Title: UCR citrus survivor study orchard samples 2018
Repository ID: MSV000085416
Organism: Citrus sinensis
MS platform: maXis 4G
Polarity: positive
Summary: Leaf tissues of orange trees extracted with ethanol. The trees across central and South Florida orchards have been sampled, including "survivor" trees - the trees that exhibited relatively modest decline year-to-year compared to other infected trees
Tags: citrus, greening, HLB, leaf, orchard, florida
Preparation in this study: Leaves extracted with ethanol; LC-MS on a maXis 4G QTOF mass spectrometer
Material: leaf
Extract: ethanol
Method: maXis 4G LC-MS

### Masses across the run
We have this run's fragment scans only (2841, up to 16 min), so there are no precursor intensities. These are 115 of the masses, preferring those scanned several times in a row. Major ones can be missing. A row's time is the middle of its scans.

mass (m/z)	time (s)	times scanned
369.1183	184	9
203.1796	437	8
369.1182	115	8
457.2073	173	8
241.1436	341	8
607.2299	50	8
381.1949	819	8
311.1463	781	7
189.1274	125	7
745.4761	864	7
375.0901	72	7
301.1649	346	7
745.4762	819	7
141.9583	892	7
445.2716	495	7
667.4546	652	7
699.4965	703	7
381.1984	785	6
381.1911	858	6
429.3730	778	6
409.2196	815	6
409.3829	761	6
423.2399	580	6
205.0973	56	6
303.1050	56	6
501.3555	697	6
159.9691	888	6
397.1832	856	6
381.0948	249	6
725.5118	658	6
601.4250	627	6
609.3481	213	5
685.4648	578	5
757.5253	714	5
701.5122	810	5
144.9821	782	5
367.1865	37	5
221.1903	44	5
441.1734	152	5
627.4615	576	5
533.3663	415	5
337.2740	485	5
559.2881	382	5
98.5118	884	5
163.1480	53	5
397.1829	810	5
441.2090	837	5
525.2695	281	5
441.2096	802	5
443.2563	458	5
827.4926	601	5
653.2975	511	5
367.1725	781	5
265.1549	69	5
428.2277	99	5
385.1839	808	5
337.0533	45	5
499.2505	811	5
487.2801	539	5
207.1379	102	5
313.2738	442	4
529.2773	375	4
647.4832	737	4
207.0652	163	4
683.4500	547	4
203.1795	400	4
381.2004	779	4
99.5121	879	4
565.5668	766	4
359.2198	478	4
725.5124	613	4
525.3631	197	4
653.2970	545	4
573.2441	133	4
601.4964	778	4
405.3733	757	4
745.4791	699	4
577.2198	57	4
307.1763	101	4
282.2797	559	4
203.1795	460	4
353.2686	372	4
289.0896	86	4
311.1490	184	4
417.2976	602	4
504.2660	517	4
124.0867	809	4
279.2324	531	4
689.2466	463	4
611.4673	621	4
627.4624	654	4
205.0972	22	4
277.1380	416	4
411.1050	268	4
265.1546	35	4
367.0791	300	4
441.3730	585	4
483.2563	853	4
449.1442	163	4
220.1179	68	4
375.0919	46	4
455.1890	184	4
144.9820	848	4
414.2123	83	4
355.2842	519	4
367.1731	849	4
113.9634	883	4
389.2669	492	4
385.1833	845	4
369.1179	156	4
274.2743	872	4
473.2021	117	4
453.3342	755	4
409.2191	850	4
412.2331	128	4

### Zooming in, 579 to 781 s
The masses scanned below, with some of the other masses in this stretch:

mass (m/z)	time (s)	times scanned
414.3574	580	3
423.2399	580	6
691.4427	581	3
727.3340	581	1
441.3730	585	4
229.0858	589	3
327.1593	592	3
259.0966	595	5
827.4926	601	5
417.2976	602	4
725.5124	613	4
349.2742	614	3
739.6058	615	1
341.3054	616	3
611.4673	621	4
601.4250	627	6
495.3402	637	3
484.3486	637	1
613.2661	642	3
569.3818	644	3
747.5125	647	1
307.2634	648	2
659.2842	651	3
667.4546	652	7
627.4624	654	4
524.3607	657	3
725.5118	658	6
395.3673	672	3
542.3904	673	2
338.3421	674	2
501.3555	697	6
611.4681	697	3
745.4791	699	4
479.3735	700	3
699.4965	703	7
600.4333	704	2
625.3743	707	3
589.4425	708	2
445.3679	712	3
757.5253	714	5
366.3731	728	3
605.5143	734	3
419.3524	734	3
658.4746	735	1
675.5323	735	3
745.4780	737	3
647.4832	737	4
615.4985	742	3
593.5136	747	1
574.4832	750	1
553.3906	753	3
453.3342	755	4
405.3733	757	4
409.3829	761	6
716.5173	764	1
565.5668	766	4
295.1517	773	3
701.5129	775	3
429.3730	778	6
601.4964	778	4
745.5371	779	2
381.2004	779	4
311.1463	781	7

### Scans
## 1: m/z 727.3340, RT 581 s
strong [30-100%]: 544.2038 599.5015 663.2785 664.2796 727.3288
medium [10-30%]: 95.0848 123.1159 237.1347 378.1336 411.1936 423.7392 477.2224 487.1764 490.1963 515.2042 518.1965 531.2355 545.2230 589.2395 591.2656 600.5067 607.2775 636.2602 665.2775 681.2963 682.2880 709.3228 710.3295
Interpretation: Precursor loses H2O to 709.3228. Fragments with one fitting formula: 95.0848 C7H11+.

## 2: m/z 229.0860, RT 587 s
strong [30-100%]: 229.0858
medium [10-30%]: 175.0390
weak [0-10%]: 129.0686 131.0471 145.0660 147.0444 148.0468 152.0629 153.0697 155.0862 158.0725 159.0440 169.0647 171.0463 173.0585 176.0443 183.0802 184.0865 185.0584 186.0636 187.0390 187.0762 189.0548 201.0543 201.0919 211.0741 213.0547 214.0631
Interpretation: C14H13O3+; most likely C14H12O3 as [M+H]+. No structure assigned.
Chance of each structure for C14H12O3 [M+H]+:
- Seselin, CC1(C)C=Cc2c(ccc3ccc(=O)oc23)O1: 0.19
- Xanthyletin, CC1(C)C=Cc2cc3ccc(=O)oc3cc2O1: 0.11
- not listed: 0.70
Annotated peaks:
- 229.0858 precursor
- 214.0631 C13H10O3+•
- 213.0547 C13H9O3+
- 211.0741 C14H11O2+
- 201.0543 C12H9O3+
- 189.0548 C11H9O3+
- 187.0390 C11H7O3+
- 185.0584 C12H9O2+
- 183.0802 C13H11O+
- 175.0390 C10H7O3+
- 173.0585 C11H9O2+
- 169.0647 C12H9O+
- 159.0440 C10H7O2+
- 155.0862 C12H11+
- 153.0697 C12H9+
- 147.0444 C9H7O2+

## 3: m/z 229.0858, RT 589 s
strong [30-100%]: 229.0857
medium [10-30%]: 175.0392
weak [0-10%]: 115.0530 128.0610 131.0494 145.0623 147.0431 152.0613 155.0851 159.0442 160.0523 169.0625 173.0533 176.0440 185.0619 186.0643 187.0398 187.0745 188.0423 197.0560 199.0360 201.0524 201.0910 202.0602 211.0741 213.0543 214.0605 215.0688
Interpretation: C14H13O3+; most likely C14H12O3 as [M+H]+. No structure assigned.
Chance of each structure for C14H12O3 [M+H]+:
- Seselin, CC1(C)C=Cc2c(ccc3ccc(=O)oc23)O1: 0.19
- Xanthyletin, CC1(C)C=Cc2cc3ccc(=O)oc3cc2O1: 0.11
- not listed: 0.70
Annotated peaks:
- 229.0857 precursor
- 213.0543 C13H9O3+
- 211.0741 C14H11O2+
- 201.0910 C13H13O2+
- 187.0745 C12H11O2+
- 175.0392 C10H7O3+
- 159.0442 C10H7O2+
- 155.0851 C12H11+
- 147.0431 C9H7O2+
- 131.0494 C9H7O+

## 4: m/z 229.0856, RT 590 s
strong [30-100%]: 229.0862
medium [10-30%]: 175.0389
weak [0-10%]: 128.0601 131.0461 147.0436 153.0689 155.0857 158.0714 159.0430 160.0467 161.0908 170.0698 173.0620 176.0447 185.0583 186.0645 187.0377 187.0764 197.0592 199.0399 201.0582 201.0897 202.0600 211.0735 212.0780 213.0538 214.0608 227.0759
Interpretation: Composition C14H13O3+; not identified further. May be an in-source fragment.
Annotated peaks:
- 229.0862 precursor
- 213.0538 C13H9O3+
- 201.0897 C13H13O2+
- 197.0592 C13H9O2+
- 187.0377 C11H7O3+
- 175.0389 C10H7O3+
- 159.0430 C10H7O2+
- 155.0857 C12H11+
- 153.0689 C12H9+
- 147.0436 C9H7O2+

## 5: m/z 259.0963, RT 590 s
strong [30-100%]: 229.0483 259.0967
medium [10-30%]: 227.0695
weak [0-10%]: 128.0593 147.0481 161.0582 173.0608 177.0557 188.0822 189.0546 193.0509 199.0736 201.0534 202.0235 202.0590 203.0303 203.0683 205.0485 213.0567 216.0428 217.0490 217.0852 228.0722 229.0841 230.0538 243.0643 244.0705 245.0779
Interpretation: C15H15O4+; most likely C15H14O4 as [M+H]+. No structure assigned. Class: Coumarins and derivatives.
Chance of each structure for C15H14O4 [M+H]+:
- Xanthoxyletin, COc1c2c(cc3oc(=O)ccc13)OC(C)(C)C=C2: 0.24
- 5-Methoxyseselin, COc1cc2c(c3oc(=O)ccc13)C=CC(C)(C)O2: 0.07
- not listed: 0.69
Annotated peaks:
- 259.0967 precursor
- 243.0643 C14H11O4+
- 229.0483 C13H9O4+
- 227.0695 C14H11O3+
- 217.0852 C13H13O3+
- 217.0490 C12H9O4+
- 205.0485 C11H9O4+
- 201.0534 C12H9O3+
- 189.0546 C11H9O3+

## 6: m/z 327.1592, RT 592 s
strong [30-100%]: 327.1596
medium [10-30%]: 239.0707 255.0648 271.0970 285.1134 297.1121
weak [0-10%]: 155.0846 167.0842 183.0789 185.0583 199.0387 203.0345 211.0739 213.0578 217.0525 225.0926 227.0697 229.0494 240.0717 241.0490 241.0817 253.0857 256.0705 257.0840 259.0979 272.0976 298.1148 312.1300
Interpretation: C20H23O4+; most likely C20H22O4 as [M+H]+. No structure assigned.
Chance of each structure for C20H22O4 [M+H]+:
- Dentatin, C=CC(C)(C)c1c2c(c(OC)c3ccc(=O)oc13)C=CC(C)(C)O2: 0.29
- C=CC(C)(C)c1c(OC)c2c(c3ccc(=O)oc13)OC(C)(C)C=C2: 0.17
- not listed: 0.54
Annotated peaks:
- 327.1596 precursor
- 297.1121 C18H17O4+
- 271.0970 C16H15O4+
- 255.0648 C15H11O4+
- 253.0857 C16H13O3+
- 241.0490 C14H9O4+
- 239.0707 C15H11O3+
- 229.0494 C13H9O4+
- 227.0697 C14H11O3+
- 203.0345 C11H7O4+
- 199.0387 C12H7O3+
- 155.0846 C12H11+

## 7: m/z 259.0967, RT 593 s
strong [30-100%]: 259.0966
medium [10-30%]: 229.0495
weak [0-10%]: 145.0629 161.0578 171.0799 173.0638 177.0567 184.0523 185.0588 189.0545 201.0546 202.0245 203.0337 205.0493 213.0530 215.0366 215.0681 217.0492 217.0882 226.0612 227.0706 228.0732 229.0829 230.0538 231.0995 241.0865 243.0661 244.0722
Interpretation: Composition C15H15O4+; not identified further. Class: Coumarins and derivatives.
Annotated peaks:
- 259.0966 precursor
- 244.0722 C14H12O4+•
- 229.0495 C13H9O4+
- 227.0706 C14H11O3+
- 217.0492 C12H9O4+
- 205.0493 C11H9O4+
- 203.0337 C11H7O4+
- 201.0546 C12H9O3+
- 189.0545 C11H9O3+
- 185.0588 C12H9O2+
- 171.0799 C12H11O+

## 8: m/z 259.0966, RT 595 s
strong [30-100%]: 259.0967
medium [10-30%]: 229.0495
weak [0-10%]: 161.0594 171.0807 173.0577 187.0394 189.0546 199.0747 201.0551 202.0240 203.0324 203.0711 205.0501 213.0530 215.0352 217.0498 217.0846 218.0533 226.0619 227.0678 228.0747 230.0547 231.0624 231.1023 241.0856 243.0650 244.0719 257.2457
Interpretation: C15H15O4+; most likely C15H14O4 as [M+H]+. No structure assigned. Class: Coumarins and derivatives.
Chance of each structure for C15H14O4 [M+H]+:
- Xanthoxyletin, COc1c2c(cc3oc(=O)ccc13)OC(C)(C)C=C2: 0.24
- 5-Methoxyseselin, COc1cc2c(c3oc(=O)ccc13)C=CC(C)(C)O2: 0.07
- not listed: 0.69
Annotated peaks:
- 259.0967 precursor
- 244.0719 C14H12O4+•
- 243.0650 C14H11O4+
- 241.0856 C15H13O3+
- 229.0495 C13H9O4+
- 217.0846 C13H13O3+
- 217.0498 C12H9O4+
- 205.0501 C11H9O4+
- 201.0551 C12H9O3+
- 189.0546 C11H9O3+
- 187.0394 C11H7O3+
- 171.0807 C12H11O+
- 161.0594 C10H9O2+

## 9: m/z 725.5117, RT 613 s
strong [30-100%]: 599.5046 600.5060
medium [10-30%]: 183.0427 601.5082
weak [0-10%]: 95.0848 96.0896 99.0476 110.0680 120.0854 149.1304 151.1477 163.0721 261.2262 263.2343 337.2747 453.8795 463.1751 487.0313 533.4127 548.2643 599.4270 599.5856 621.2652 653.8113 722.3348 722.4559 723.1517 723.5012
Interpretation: C41H74O8P+; most likely C41H73O8P as [M+H]+. No structure assigned. Class: Glycerophospholipids.
Chance of each structure for C41H73O8P [M+H]+:
- CCCCCC=CCC=CCCCCCCCC(=O)OCC(COP(=O)(O)OCC)OC(=O)CCCCCCCC=CCC=CCCCCC: 0.20
- CCC=CCC=CCC=CCCCCCCCC(=O)OC(COC(=O)CCCCCCCC=CCCCCCCCC)COP(=O)(O)OCC: 0.06
- not listed: 0.74
Annotated peaks:
- 599.5046 C39H67O4+
- 151.1477 C11H19+
- 95.0848 C7H11+

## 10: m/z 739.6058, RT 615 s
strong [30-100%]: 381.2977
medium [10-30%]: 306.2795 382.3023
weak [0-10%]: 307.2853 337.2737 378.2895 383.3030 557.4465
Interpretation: Composition C42H84NaO8+; not identified further.
Annotated peaks:
- 381.2977 C21H42NaO4+
- 337.2737 C21H37O3+

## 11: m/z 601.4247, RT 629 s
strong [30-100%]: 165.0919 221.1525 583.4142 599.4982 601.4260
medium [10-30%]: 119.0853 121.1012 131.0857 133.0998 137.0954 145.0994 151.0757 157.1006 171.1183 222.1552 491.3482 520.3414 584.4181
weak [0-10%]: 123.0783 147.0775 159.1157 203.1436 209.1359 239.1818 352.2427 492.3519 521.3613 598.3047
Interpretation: Composition C40H57O4+; not identified further. Class: Prenol lipids.
Annotated peaks:
- 601.4260 precursor
- 583.4142 C40H55O3+
- 521.3613 C34H49O4+
- 221.1525 C14H21O2+
- 203.1436 C14H19O+
- 159.1157 C12H15+
- 157.1006 C12H13+
- 151.0757 C9H11O2+
- 137.0954 C9H13O+
- 131.0857 C10H11+
- 121.1012 C9H13+
- 119.0853 C9H11+

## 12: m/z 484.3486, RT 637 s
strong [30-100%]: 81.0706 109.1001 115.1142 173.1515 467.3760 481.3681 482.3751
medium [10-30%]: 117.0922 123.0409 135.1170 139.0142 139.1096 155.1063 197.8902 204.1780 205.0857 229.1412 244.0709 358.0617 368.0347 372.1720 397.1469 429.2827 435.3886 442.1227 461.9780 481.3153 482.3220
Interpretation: Fragments with one fitting formula: 155.1063 C9H15O2+, 135.1170 C10H15+.

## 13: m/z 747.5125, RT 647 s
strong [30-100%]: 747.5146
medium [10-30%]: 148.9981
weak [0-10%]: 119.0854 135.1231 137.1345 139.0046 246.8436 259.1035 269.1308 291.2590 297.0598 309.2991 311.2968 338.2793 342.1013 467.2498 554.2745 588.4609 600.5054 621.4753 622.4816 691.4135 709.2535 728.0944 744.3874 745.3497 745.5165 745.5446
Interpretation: Fragments with one fitting formula: 119.0854 C9H11+.

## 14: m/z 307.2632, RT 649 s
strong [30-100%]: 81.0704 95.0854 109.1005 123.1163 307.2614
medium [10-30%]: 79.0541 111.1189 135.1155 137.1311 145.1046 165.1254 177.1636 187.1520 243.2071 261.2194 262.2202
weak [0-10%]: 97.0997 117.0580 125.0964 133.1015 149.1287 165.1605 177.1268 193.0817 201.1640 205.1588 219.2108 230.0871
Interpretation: Composition C20H35O2+; not identified further.
Annotated peaks:
- 307.2614 precursor
- 219.2108 C16H27+
- 205.1588 C14H21O+
- 177.1636 C13H21+
- 177.1268 C12H17O+
- 133.1015 C10H13+
- 125.0964 C8H13O+
- 123.1163 C9H15+
- 109.1005 C8H13+
- 95.0854 C7H11+
- 81.0704 C6H9+
- 79.0541 C6H7+

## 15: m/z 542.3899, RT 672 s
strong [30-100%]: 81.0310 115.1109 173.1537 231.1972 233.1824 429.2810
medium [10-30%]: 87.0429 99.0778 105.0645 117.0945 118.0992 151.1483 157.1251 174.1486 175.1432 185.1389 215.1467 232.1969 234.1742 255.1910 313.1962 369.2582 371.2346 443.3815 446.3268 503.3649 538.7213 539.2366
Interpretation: Fragments with one fitting formula: 174.1486 C9H20NO2+, 173.1537 C10H21O2+, 151.1483 C11H19+.

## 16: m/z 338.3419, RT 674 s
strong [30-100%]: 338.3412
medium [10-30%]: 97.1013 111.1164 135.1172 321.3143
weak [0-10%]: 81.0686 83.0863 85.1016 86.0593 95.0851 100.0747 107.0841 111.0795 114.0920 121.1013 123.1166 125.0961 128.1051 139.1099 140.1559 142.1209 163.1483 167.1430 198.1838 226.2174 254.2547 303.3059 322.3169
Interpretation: Lipid FA 22:1 amide (C22H43NO, [M+H]+); chains and positions are not fixed.
Annotated peaks:
- 338.3412 precursor
- 321.3143 C22H41O+
- 167.1430 C11H19O+
- 163.1483 C12H19+
- 135.1172 C10H15+
- 125.0961 C8H13O+
- 123.1166 C9H15+
- 121.1013 C9H13+
- 114.0920 C6H12NO+
- 111.1164 C8H15+
- 111.0795 C7H11O+
- 100.0747 C5H10NO+
- 97.1013 C7H13+
- 95.0851 C7H11+
- 86.0593 C4H8NO+
- 85.1016 C6H13+
- 83.0863 C6H11+

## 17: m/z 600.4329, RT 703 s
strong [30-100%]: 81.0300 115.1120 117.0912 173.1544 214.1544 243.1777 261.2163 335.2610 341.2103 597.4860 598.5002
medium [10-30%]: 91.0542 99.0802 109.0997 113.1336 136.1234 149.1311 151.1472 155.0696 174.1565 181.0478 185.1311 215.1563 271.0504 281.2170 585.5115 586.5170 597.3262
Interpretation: Fragments with one fitting formula: 151.1472 C11H19+, 117.0912 C6H13O2+, 115.1120 C7H15O+, 99.0802 C6H11O+, 91.0542 C7H7+.

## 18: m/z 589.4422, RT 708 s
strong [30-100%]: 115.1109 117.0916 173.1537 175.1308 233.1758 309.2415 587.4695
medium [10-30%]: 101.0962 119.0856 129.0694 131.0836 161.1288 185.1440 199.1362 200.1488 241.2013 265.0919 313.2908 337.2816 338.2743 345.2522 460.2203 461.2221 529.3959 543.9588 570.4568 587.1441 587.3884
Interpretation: Fragments with one fitting formula: 173.1537 C10H21O2+, 129.0694 C10H9+, 119.0856 C9H11+, 101.0962 C6H13O+.

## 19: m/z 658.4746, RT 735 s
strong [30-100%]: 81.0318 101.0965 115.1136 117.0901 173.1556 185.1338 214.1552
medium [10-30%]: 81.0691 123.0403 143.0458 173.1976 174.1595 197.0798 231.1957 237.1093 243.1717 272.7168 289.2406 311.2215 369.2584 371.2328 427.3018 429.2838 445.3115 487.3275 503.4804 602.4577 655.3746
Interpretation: Fragments with one fitting formula: 101.0965 C6H13O+, 81.0691 C6H9+.

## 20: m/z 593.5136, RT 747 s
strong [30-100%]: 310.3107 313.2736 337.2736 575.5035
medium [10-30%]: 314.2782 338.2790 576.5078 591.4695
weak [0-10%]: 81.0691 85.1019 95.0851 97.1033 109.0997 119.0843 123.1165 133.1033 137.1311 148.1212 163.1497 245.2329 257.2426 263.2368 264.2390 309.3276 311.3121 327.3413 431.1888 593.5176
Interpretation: C37H69O5+; most likely C37H68O5 as [M+H]+. No structure assigned. Class: Glycerolipids.
Annotated peaks:
- 593.5176 precursor
- 575.5035 C37H67O4+
- 337.2736 C21H37O3+
- 313.2736 C19H37O3+
- 263.2368 C18H31O+
- 123.1165 C9H15+
- 95.0851 C7H11+
- 85.1019 C6H13+
- 81.0691 C6H9+

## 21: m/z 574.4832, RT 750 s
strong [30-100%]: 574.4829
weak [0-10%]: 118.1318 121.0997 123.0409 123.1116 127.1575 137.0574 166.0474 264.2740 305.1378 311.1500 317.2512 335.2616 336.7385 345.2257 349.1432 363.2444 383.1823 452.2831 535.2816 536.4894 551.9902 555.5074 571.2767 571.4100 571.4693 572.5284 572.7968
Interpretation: Best ion formula, uncertain: C36H64NO4+. A better scan would help confirm this.

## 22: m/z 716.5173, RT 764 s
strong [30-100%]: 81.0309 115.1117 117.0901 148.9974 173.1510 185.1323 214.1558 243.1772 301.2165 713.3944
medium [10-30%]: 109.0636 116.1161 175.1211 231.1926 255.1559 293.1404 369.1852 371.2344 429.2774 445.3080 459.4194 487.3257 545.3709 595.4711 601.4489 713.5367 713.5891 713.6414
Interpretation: Fragments with one fitting formula: 115.1117 C7H15O+.

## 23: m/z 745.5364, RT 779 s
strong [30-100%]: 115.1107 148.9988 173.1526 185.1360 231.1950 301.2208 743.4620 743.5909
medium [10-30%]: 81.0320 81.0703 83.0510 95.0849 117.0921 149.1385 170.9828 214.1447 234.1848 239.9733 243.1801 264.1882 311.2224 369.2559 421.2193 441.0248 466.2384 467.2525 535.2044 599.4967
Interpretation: Fragments with one fitting formula: 95.0849 C7H11+, 81.0703 C6H9+.

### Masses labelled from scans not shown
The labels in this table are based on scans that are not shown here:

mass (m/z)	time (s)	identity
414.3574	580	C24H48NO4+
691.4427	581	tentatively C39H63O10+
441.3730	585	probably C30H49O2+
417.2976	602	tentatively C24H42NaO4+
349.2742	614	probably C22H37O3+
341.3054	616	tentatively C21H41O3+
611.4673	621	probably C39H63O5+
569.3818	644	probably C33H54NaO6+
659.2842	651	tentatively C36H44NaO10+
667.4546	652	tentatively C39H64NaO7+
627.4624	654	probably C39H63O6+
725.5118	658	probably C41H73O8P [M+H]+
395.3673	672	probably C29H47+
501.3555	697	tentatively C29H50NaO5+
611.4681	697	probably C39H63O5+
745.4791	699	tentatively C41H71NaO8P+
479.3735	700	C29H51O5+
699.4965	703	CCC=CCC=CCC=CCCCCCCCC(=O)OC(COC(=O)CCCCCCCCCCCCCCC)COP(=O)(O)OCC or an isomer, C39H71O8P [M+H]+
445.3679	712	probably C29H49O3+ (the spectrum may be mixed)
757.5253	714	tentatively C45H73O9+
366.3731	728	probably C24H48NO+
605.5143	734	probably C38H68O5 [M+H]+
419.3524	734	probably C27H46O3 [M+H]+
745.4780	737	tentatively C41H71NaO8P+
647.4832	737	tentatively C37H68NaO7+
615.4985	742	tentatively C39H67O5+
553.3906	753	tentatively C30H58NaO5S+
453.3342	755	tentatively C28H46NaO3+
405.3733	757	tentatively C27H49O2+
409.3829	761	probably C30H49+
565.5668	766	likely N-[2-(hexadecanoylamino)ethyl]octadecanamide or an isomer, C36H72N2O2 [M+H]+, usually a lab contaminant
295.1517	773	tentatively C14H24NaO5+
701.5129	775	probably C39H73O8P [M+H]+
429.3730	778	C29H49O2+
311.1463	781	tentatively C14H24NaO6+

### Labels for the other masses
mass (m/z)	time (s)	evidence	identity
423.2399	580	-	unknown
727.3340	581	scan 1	unknown
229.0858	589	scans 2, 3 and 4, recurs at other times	probably C14H12O3 [M+H]+ (perhaps background, or a peak's tail)
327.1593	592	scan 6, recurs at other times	probably C20H22O4 [M+H]+ (perhaps background, or a peak's tail)
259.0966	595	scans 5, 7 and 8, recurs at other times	probably C15H14O4 [M+H]+ (perhaps background, or a peak's tail)
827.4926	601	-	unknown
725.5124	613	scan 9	probably C41H73O8P [M+H]+
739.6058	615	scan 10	C42H84NaO8+
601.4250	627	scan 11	C40H57O4+
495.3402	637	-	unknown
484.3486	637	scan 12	unknown
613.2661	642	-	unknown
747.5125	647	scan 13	unknown
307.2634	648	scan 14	C20H35O2+
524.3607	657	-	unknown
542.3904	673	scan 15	unknown
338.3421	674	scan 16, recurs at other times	FA 22:1 amide, C22H43NO [M+H]+, usually a lab contaminant (perhaps background, or a peak's tail)
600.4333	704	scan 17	unknown
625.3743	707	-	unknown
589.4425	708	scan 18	unknown
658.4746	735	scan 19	unknown
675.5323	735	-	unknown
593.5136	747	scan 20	probably C37H68O5 [M+H]+
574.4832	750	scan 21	tentatively C36H64NO4+
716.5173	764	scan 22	unknown
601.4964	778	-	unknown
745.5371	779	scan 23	unknown
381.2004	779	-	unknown